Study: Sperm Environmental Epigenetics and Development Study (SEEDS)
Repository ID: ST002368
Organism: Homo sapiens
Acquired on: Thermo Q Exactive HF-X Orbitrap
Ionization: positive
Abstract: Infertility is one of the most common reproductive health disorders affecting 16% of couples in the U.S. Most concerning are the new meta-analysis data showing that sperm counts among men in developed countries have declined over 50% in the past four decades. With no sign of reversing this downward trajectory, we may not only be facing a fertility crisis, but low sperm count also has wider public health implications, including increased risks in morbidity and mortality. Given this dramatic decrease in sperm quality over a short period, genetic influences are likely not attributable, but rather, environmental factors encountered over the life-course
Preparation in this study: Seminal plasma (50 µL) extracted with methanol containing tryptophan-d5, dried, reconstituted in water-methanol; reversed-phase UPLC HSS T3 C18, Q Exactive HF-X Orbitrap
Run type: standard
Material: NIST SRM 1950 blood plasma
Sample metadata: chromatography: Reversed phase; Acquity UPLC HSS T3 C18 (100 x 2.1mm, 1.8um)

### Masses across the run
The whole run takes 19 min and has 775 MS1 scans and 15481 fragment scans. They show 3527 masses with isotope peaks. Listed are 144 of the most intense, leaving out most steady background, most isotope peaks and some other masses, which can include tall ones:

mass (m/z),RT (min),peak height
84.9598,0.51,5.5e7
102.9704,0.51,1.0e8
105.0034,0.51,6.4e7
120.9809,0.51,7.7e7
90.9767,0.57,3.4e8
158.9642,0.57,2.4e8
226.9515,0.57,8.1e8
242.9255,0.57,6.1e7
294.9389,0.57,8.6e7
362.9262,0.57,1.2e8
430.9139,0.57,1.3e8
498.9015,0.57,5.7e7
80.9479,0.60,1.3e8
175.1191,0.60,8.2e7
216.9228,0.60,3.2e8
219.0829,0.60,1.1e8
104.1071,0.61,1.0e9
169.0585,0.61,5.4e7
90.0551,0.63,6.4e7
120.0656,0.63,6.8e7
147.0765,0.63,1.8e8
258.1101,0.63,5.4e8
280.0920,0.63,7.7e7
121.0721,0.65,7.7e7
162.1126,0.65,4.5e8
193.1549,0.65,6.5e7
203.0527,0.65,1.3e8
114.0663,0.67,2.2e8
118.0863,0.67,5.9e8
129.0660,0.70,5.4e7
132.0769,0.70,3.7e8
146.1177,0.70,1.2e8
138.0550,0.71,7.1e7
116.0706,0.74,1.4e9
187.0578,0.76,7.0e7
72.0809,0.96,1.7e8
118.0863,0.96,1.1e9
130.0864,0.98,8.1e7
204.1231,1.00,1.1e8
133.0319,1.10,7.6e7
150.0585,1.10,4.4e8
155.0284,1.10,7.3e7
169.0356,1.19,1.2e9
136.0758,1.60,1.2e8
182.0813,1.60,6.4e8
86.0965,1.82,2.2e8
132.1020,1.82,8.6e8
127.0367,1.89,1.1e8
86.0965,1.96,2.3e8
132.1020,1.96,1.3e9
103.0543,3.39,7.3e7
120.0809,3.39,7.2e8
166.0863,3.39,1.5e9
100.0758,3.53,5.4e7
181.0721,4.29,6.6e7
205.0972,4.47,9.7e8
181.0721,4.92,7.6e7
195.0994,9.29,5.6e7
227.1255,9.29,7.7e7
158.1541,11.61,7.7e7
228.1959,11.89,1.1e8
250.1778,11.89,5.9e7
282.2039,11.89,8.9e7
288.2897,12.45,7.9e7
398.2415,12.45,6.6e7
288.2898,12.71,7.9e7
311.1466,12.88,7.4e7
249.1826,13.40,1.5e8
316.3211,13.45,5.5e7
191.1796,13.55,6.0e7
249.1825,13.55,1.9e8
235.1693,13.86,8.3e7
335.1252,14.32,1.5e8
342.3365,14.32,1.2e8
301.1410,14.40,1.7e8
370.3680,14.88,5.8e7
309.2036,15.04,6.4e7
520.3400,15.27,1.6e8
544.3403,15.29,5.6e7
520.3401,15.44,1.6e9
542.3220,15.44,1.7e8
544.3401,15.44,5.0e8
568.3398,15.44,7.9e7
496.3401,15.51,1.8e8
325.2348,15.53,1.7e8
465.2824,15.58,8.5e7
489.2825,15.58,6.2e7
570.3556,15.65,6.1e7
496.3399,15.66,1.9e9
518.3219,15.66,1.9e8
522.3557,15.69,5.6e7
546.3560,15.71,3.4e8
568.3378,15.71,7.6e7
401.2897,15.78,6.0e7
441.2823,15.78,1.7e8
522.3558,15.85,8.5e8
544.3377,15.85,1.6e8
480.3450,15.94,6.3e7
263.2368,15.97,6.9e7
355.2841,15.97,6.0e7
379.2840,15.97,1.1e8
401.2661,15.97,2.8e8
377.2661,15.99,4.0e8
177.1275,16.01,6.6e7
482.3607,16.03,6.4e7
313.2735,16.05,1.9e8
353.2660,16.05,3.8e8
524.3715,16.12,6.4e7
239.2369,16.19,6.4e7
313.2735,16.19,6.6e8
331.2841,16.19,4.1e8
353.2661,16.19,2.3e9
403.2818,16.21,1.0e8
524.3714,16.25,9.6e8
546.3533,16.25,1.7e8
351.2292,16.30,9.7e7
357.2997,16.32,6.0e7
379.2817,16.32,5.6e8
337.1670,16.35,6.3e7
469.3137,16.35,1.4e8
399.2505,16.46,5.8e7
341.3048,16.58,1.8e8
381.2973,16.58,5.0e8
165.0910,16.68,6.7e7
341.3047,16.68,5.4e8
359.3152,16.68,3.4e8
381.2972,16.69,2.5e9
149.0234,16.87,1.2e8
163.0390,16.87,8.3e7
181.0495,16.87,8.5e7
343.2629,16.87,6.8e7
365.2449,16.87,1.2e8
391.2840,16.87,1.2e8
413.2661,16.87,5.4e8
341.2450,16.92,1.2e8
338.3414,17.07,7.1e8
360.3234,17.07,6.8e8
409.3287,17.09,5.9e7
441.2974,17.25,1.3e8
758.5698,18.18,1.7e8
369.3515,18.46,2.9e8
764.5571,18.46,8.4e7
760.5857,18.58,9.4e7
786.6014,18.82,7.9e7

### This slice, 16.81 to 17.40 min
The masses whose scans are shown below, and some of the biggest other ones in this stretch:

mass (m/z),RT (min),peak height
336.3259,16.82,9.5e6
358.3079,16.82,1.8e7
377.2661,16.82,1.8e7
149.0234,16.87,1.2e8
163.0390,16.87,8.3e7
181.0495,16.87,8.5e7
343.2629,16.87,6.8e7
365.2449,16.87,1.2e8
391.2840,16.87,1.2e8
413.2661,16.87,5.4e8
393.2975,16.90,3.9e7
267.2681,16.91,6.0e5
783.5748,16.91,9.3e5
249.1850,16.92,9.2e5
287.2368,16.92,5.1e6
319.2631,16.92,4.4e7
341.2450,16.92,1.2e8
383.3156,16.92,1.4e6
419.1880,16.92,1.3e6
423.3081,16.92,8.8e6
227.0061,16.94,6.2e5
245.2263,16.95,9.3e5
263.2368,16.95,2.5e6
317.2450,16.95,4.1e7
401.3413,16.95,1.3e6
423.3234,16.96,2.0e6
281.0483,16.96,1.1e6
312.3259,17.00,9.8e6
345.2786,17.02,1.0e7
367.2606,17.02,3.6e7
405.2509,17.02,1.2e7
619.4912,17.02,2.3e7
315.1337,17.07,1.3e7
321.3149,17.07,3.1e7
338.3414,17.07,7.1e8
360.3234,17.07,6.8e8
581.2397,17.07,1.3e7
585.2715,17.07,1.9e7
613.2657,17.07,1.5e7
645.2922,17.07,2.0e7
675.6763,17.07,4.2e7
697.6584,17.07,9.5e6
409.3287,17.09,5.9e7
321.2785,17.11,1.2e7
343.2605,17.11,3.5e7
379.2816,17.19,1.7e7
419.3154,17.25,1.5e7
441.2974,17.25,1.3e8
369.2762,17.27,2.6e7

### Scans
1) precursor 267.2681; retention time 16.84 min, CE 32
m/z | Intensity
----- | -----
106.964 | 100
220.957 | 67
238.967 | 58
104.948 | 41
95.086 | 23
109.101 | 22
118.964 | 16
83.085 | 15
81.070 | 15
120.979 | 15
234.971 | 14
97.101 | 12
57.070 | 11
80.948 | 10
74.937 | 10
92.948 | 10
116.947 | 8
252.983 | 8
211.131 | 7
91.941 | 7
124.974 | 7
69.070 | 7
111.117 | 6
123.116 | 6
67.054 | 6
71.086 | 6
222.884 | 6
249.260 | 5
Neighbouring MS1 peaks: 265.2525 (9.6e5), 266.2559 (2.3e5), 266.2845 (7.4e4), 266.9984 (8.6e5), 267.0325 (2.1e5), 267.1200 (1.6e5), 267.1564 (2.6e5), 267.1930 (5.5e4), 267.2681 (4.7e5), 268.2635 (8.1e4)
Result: Ion formula probably C18H35O+. Some main peaks are unassigned, so the spectrum may be mixed. The spectrum may be mixed.

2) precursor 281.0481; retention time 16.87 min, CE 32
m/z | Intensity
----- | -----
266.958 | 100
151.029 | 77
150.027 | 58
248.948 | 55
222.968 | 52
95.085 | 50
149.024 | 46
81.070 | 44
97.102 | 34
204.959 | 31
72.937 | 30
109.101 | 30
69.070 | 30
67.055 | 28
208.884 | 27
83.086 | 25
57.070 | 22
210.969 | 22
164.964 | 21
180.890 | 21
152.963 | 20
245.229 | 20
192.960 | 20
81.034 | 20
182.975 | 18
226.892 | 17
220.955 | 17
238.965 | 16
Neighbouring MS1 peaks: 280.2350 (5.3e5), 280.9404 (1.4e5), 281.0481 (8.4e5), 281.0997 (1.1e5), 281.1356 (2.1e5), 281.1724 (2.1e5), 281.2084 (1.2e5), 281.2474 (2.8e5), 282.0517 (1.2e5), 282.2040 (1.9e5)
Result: Reads as inorganic or metal-containing ion. A better scan would help confirm this. Confidence 0.78. The spectrum may be mixed.

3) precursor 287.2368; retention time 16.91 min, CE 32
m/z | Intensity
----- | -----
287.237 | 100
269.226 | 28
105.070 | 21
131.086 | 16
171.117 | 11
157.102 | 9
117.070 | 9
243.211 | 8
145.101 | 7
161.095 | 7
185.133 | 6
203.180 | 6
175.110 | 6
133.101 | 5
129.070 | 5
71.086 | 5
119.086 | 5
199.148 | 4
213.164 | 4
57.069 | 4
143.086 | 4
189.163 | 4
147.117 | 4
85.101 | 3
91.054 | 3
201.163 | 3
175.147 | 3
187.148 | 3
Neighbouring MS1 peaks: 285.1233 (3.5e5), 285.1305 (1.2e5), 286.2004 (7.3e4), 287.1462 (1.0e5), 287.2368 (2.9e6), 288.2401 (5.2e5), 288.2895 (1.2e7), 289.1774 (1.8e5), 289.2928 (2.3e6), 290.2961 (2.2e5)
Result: The ion is C20H31O+. May be an in-source fragment. Confidence 1.00.
Assigned peaks:
- 57.069 = C4H9+
- 71.086 = C5H11+
- 85.101 = C6H13+
- 91.054 = C7H7+
- 105.070 = C8H9+
- 117.070 = C9H9+
- 119.086 = C9H11+
- 129.070 = C10H9+
- 131.086 = C10H11+
- 133.101 = C10H13+
- 143.086 = C11H11+
- 145.101 = C11H13+
- 147.117 = C11H15+
- 157.102 = C12H13+
- 171.117 = C13H15+
- 185.133 = C14H17+
- 187.148 = C14H19+
- 199.148 = C15H19+
- 201.163 = C15H21+
- 203.180 = C15H23+
- 213.164 = C16H21+
- 243.211 = C18H27+
- 269.226 = C20H29+
- 287.237 = C20H31O+ (precursor)

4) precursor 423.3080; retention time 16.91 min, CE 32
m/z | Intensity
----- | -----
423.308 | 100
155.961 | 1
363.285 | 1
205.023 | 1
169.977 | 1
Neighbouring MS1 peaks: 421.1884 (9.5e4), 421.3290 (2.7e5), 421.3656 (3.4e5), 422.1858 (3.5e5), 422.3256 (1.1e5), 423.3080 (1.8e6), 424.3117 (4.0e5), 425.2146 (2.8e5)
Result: Ion formula probably C23H44NaO5+. Another ion of the same compound would help confirm this.

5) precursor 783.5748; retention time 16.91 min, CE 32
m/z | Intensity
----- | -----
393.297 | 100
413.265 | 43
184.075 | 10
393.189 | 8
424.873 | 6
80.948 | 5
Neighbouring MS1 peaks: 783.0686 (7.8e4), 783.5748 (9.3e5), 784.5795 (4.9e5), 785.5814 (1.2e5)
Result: Ion C46H80NaO8+, likely [M+Na]+ of C46H80O8; structure open. Confidence 0.82.
Assigned peaks:
- 393.189 = C19H30NaO7+
- 393.297 = C22H42NaO4+
- 413.265 = C24H38NaO4+

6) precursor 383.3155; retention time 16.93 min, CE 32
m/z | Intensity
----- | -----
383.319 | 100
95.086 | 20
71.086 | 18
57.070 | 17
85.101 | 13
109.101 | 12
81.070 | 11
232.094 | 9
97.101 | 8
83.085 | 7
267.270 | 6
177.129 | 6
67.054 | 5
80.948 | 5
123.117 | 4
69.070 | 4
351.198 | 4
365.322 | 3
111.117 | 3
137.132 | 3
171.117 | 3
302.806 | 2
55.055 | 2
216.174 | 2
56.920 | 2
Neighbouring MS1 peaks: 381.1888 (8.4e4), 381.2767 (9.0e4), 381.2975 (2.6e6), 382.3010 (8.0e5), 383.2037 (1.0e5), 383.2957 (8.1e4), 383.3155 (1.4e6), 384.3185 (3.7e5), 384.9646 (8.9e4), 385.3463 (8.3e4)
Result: Tentative formulas, best first: C23H43O4+ 0.81. Top candidate: [M+H]+ of C23H42O4. Under C23H43O4+: peaks explained: 171.117 C13H15+, 137.132 C10H17+, 123.117 C9H15+, 111.117 C8H15+, 109.101 C8H13+, 97.101 C7H13+, 95.086 C7H11+, 85.101 C6H13+, 83.085 C6H11+, 81.070 C6H9+, 71.086 C5H11+, 69.070 C5H9+, 67.054 C5H7+, 57.070 C4H9+, 55.055 C4H7+. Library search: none.

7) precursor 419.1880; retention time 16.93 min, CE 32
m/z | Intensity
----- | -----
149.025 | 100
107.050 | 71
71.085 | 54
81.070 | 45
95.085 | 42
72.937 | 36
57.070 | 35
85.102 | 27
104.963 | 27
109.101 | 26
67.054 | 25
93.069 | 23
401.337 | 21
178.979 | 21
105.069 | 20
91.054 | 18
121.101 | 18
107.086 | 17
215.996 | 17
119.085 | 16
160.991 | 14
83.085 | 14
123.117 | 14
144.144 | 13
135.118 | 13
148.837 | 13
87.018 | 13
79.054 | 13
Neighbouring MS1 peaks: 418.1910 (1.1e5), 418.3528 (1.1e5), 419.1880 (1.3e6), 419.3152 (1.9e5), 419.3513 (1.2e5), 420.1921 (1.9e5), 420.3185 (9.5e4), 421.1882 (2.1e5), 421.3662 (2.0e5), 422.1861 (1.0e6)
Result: Small ions: 123.117 C9H15+, 121.101 C9H13+, 109.101 C8H13+, 107.086 C8H11+, 107.050 C7H7O+, 105.069 C8H9+, 95.085 C7H11+, 91.054 C7H7+, 83.085 C6H11+, 81.070 C6H9+, 79.054 C6H7+, 71.085 C5H11+, 67.054 C5H7+, 57.070 C4H9+. No confident formula. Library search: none.

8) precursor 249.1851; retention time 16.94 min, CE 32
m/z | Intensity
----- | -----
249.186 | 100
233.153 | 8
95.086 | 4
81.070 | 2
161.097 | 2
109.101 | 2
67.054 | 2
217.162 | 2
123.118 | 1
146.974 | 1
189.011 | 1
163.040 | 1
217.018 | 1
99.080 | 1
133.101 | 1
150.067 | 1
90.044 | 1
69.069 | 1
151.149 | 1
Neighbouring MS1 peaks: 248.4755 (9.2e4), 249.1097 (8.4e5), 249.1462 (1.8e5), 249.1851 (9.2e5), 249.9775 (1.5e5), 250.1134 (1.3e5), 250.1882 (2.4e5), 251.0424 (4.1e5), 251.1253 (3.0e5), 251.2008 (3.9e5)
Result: The ion is C16H25O2+. Confidence 0.94.
Assigned peaks:
- 67.054 = C5H7+
- 69.069 = C5H9+
- 81.070 = C6H9+
- 95.086 = C7H11+
- 99.080 = C6H11O+
- 109.101 = C8H13+
- 133.101 = C10H13+
- 150.067 = C9H10O2+•
- 151.149 = C11H19+
- 161.097 = C11H13O+
- 233.153 = C15H21O2+
- 249.186 = C16H25O2+ (precursor)

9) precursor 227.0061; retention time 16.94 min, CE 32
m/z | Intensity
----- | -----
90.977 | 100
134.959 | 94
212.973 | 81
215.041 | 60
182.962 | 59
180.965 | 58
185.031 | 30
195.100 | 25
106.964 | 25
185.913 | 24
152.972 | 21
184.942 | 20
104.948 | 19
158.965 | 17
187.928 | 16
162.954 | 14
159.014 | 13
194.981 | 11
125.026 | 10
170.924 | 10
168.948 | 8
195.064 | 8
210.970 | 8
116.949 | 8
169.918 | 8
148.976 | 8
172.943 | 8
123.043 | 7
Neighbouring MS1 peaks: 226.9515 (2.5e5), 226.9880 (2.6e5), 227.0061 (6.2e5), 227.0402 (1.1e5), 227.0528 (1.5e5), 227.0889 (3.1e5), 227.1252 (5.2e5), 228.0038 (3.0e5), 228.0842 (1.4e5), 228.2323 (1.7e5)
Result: Reads as inorganic or metal-containing ion. Confidence 0.80. The spectrum may be mixed.

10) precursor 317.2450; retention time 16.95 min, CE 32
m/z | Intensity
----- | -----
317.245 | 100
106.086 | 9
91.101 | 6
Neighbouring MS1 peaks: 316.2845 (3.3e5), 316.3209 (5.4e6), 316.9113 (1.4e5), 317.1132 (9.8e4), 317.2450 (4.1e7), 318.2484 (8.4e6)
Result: The ion is C19H34NaO2+. Another ion of the same compound would help confirm this.

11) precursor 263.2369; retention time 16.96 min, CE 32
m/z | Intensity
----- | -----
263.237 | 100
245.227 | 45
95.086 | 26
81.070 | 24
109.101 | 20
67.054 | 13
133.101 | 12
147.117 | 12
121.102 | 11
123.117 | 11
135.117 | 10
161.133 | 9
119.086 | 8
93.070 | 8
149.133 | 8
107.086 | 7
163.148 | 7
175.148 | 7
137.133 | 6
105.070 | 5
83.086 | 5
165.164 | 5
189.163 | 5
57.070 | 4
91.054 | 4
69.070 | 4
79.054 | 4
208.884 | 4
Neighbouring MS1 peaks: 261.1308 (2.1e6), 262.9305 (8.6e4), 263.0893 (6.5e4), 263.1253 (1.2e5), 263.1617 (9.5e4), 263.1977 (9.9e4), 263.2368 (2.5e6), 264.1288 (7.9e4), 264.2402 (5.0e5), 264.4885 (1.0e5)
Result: The ion is C18H31O+. Confidence 1.00. Likely class: Fatty Acyls. May be an in-source fragment.
Assigned peaks:
- 57.070 = C4H9+
- 67.054 = C5H7+
- 69.070 = C5H9+
- 79.054 = C6H7+
- 81.070 = C6H9+
- 83.086 = C6H11+
- 91.054 = C7H7+
- 93.070 = C7H9+
- 95.086 = C7H11+
- 105.070 = C8H9+
- 107.086 = C8H11+
- 109.101 = C8H13+
- 119.086 = C9H11+
- 121.102 = C9H13+
- 123.117 = C9H15+
- 133.101 = C10H13+
- 135.117 = C10H15+
- 137.133 = C10H17+
- 147.117 = C11H15+
- 149.133 = C11H17+
- 161.133 = C12H17+
- 163.148 = C12H19+
- 165.164 = C12H21+
- 175.148 = C13H19+
- 189.163 = C14H21+
- 245.227 = C18H29+
- 263.237 = C18H31O+ (precursor)

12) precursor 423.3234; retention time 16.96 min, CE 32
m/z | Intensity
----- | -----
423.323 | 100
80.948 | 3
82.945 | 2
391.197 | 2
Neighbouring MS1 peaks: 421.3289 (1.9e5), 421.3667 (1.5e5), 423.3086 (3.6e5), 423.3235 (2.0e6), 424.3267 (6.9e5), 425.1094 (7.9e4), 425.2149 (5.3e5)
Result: The ion is C27H44NaO2+. Another ion of the same compound would help confirm this.

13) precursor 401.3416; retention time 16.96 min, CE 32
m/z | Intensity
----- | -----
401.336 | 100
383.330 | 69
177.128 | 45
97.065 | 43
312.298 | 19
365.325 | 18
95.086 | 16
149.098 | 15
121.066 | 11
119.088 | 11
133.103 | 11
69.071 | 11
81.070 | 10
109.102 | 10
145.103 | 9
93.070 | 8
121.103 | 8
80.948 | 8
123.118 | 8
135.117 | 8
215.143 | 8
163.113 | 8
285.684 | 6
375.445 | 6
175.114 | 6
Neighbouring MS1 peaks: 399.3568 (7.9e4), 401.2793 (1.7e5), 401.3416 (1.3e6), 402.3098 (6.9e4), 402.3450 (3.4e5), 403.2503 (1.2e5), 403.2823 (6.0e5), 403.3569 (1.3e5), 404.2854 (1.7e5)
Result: Tentative formulas, best first: C27H45O2+ 0.95. Under C27H45O2+: fragment formulas: 383.330 C27H43O+, 215.143 C15H19O+, 177.128 C12H17O+, 163.113 C11H15O+, 135.117 C10H15+, 123.118 C9H15+, 121.066 C8H9O+, 109.102 C8H13+, 97.065 C6H9O+, 95.086 C7H11+, 93.070 C7H9+, 81.070 C6H9+, 69.071 C5H9+. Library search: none.

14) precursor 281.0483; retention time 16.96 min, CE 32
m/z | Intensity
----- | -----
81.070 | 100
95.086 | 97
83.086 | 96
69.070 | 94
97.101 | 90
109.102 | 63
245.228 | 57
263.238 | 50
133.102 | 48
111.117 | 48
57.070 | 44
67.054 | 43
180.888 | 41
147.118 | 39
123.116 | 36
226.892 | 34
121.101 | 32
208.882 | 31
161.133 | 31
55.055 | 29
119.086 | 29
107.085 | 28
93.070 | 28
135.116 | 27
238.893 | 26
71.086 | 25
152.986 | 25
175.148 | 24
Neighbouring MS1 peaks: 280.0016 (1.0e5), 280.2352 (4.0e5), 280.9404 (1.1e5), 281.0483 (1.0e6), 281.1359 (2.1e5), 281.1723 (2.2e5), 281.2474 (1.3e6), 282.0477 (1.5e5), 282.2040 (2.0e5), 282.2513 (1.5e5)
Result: Reads as inorganic or metal-containing ion. A better scan would help confirm this. Confidence 0.78. The spectrum may be mixed.

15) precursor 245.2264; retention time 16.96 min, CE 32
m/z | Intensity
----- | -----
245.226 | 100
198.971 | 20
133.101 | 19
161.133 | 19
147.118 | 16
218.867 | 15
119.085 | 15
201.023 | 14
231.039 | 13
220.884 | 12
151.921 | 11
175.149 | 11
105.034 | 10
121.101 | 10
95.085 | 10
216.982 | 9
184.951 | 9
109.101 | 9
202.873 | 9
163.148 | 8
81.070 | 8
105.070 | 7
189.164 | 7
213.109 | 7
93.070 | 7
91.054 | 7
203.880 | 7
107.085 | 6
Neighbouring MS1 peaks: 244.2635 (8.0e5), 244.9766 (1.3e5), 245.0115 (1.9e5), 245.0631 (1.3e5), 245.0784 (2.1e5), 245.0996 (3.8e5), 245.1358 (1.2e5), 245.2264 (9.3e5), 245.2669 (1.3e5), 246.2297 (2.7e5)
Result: Ion formula probably C18H29+. May be an in-source fragment. The spectrum may be mixed.

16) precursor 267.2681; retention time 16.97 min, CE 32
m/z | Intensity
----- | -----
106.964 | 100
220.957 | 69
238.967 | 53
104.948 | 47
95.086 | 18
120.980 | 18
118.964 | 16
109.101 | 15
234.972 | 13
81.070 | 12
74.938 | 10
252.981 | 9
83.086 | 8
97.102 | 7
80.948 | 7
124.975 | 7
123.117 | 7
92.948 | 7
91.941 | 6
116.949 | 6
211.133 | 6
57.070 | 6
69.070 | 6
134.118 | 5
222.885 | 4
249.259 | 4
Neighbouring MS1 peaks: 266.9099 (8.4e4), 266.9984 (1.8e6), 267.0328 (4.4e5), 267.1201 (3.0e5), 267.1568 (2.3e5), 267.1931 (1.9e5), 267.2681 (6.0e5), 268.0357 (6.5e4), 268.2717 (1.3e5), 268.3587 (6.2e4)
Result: Ion formula probably C18H35O+. Some main peaks are unassigned, so the spectrum may be mixed. The spectrum may be mixed.

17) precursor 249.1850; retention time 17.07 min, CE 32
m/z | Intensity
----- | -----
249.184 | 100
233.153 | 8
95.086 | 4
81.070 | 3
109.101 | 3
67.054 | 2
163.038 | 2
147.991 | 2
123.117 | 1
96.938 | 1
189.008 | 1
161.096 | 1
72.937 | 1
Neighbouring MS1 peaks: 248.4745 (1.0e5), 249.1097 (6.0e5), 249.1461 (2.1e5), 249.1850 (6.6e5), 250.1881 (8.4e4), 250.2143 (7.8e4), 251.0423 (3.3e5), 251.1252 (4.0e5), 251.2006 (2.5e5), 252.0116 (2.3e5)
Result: The ion is C16H25O2+. Confidence 0.94.
Assigned peaks:
- 67.054 = C5H7+
- 81.070 = C6H9+
- 95.086 = C7H11+
- 109.101 = C8H13+
- 123.117 = C9H15+
- 161.096 = C11H13O+
- 233.153 = C15H21O2+
- 249.184 = C16H25O2+ (precursor)

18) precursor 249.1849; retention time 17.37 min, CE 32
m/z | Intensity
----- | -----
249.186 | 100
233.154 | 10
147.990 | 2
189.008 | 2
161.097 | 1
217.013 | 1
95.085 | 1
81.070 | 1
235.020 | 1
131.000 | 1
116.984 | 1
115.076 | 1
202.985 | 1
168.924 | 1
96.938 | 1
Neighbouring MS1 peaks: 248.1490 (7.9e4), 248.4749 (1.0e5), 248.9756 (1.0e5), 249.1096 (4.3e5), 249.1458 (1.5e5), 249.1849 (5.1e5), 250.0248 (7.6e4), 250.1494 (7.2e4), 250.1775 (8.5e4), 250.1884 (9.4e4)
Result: Ion formula probably C16H25O2+. A better scan would help confirm this. Confidence 0.80. The spectrum may be mixed.
Assigned peaks:
- 81.070 = C6H9+
- 95.085 = C7H11+
- 115.076 = C6H11O2+
- 233.154 = C15H21O2+
- 249.186 = C16H25O2+ (precursor)

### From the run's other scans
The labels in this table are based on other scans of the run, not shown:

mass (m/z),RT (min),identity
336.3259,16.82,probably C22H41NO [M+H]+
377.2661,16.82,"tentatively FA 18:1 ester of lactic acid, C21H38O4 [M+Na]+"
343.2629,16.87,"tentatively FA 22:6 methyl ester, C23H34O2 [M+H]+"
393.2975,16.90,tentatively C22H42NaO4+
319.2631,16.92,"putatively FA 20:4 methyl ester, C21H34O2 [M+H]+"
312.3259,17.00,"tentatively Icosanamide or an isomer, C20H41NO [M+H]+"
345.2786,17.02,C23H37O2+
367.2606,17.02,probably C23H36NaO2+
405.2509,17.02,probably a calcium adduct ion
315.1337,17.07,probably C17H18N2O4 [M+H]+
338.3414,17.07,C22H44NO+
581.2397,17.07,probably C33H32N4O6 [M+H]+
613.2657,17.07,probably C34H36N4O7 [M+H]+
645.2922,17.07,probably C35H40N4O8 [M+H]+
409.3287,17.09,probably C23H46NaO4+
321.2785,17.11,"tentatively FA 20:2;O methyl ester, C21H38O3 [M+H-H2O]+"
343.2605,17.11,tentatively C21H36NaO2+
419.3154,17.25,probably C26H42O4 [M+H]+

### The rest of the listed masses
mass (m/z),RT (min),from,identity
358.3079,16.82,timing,probably [M+Na]+ of the molecule that gives 336.3259 (C22H41NO)
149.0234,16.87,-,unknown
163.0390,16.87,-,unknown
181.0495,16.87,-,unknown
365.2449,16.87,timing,probably [M+Na]+ of the molecule that gives 343.2629 (tentatively FA 22:6 methyl ester)
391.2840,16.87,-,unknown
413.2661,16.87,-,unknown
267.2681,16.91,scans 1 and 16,tentatively C18H35O+ (the spectrum may be mixed)
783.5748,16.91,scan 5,probably C46H80O8 [M+Na]+
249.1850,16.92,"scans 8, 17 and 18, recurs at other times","C16H25O2+ (perhaps background, or a peak's tail)"
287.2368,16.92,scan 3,C20H31O+
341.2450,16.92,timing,probably [M+Na]+ of the molecule that gives 319.2631 (putatively FA 20:4 methyl ester)
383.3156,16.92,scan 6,unknown
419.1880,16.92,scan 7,unknown
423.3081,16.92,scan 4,tentatively C23H44NaO5+
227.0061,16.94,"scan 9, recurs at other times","probably an inorganic or metal-containing ion (perhaps background, or a peak's tail)"
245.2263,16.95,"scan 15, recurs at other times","tentatively C18H29+ (the spectrum may be mixed) (perhaps background, or a peak's tail)"
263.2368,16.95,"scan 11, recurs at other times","C18H31O+ (perhaps background, or a peak's tail)"
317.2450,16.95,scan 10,probably C19H34NaO2+
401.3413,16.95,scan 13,unknown
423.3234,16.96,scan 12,probably C27H44NaO2+
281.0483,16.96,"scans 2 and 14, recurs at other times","probably an inorganic or metal-containing ion (perhaps background, or a peak's tail)"
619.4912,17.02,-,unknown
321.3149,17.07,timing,probably [M+H-NH3]+ of the molecule that gives 338.3414 (C22H43NO)
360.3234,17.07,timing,probably [M+Na]+ of the molecule that gives 338.3414 (C22H43NO)
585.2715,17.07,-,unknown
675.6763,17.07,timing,probably [2M+H]+ of the molecule that gives 338.3414 (C22H43NO)
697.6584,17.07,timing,probably [2M+Na]+ of the molecule that gives 338.3414 (C22H43NO)
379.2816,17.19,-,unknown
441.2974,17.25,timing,probably [M+Na]+ of the molecule that gives 419.3154 (C26H42O4)
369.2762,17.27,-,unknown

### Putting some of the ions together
- At 16.82 min, 2 masses probably come from one molecule, C22H41NO: 336.3259 [M+H]+ and 358.3079 [M+Na]+.
- At 16.87 min, 2 masses probably come from one molecule, tentatively FA 22:6 methyl ester (C23H34O2): 343.2629 [M+H]+ and 365.2449 [M+Na]+.
- At 16.92 min, 2 masses probably come from one molecule, putatively FA 20:4 methyl ester (C21H34O2): 319.2631 [M+H]+ and 341.2450 [M+Na]+.
- At 17.07 min, 5 masses probably come from one molecule, C22H43NO: 338.3414 [M+H]+, 360.3234 [M+Na]+, 675.6763 [2M+H]+, 697.6584 [2M+Na]+ and 321.3149 [M+H-NH3]+.
- At 17.25 min, 2 masses probably come from one molecule, C26H42O4: 419.3154 [M+H]+ and 441.2974 [M+Na]+.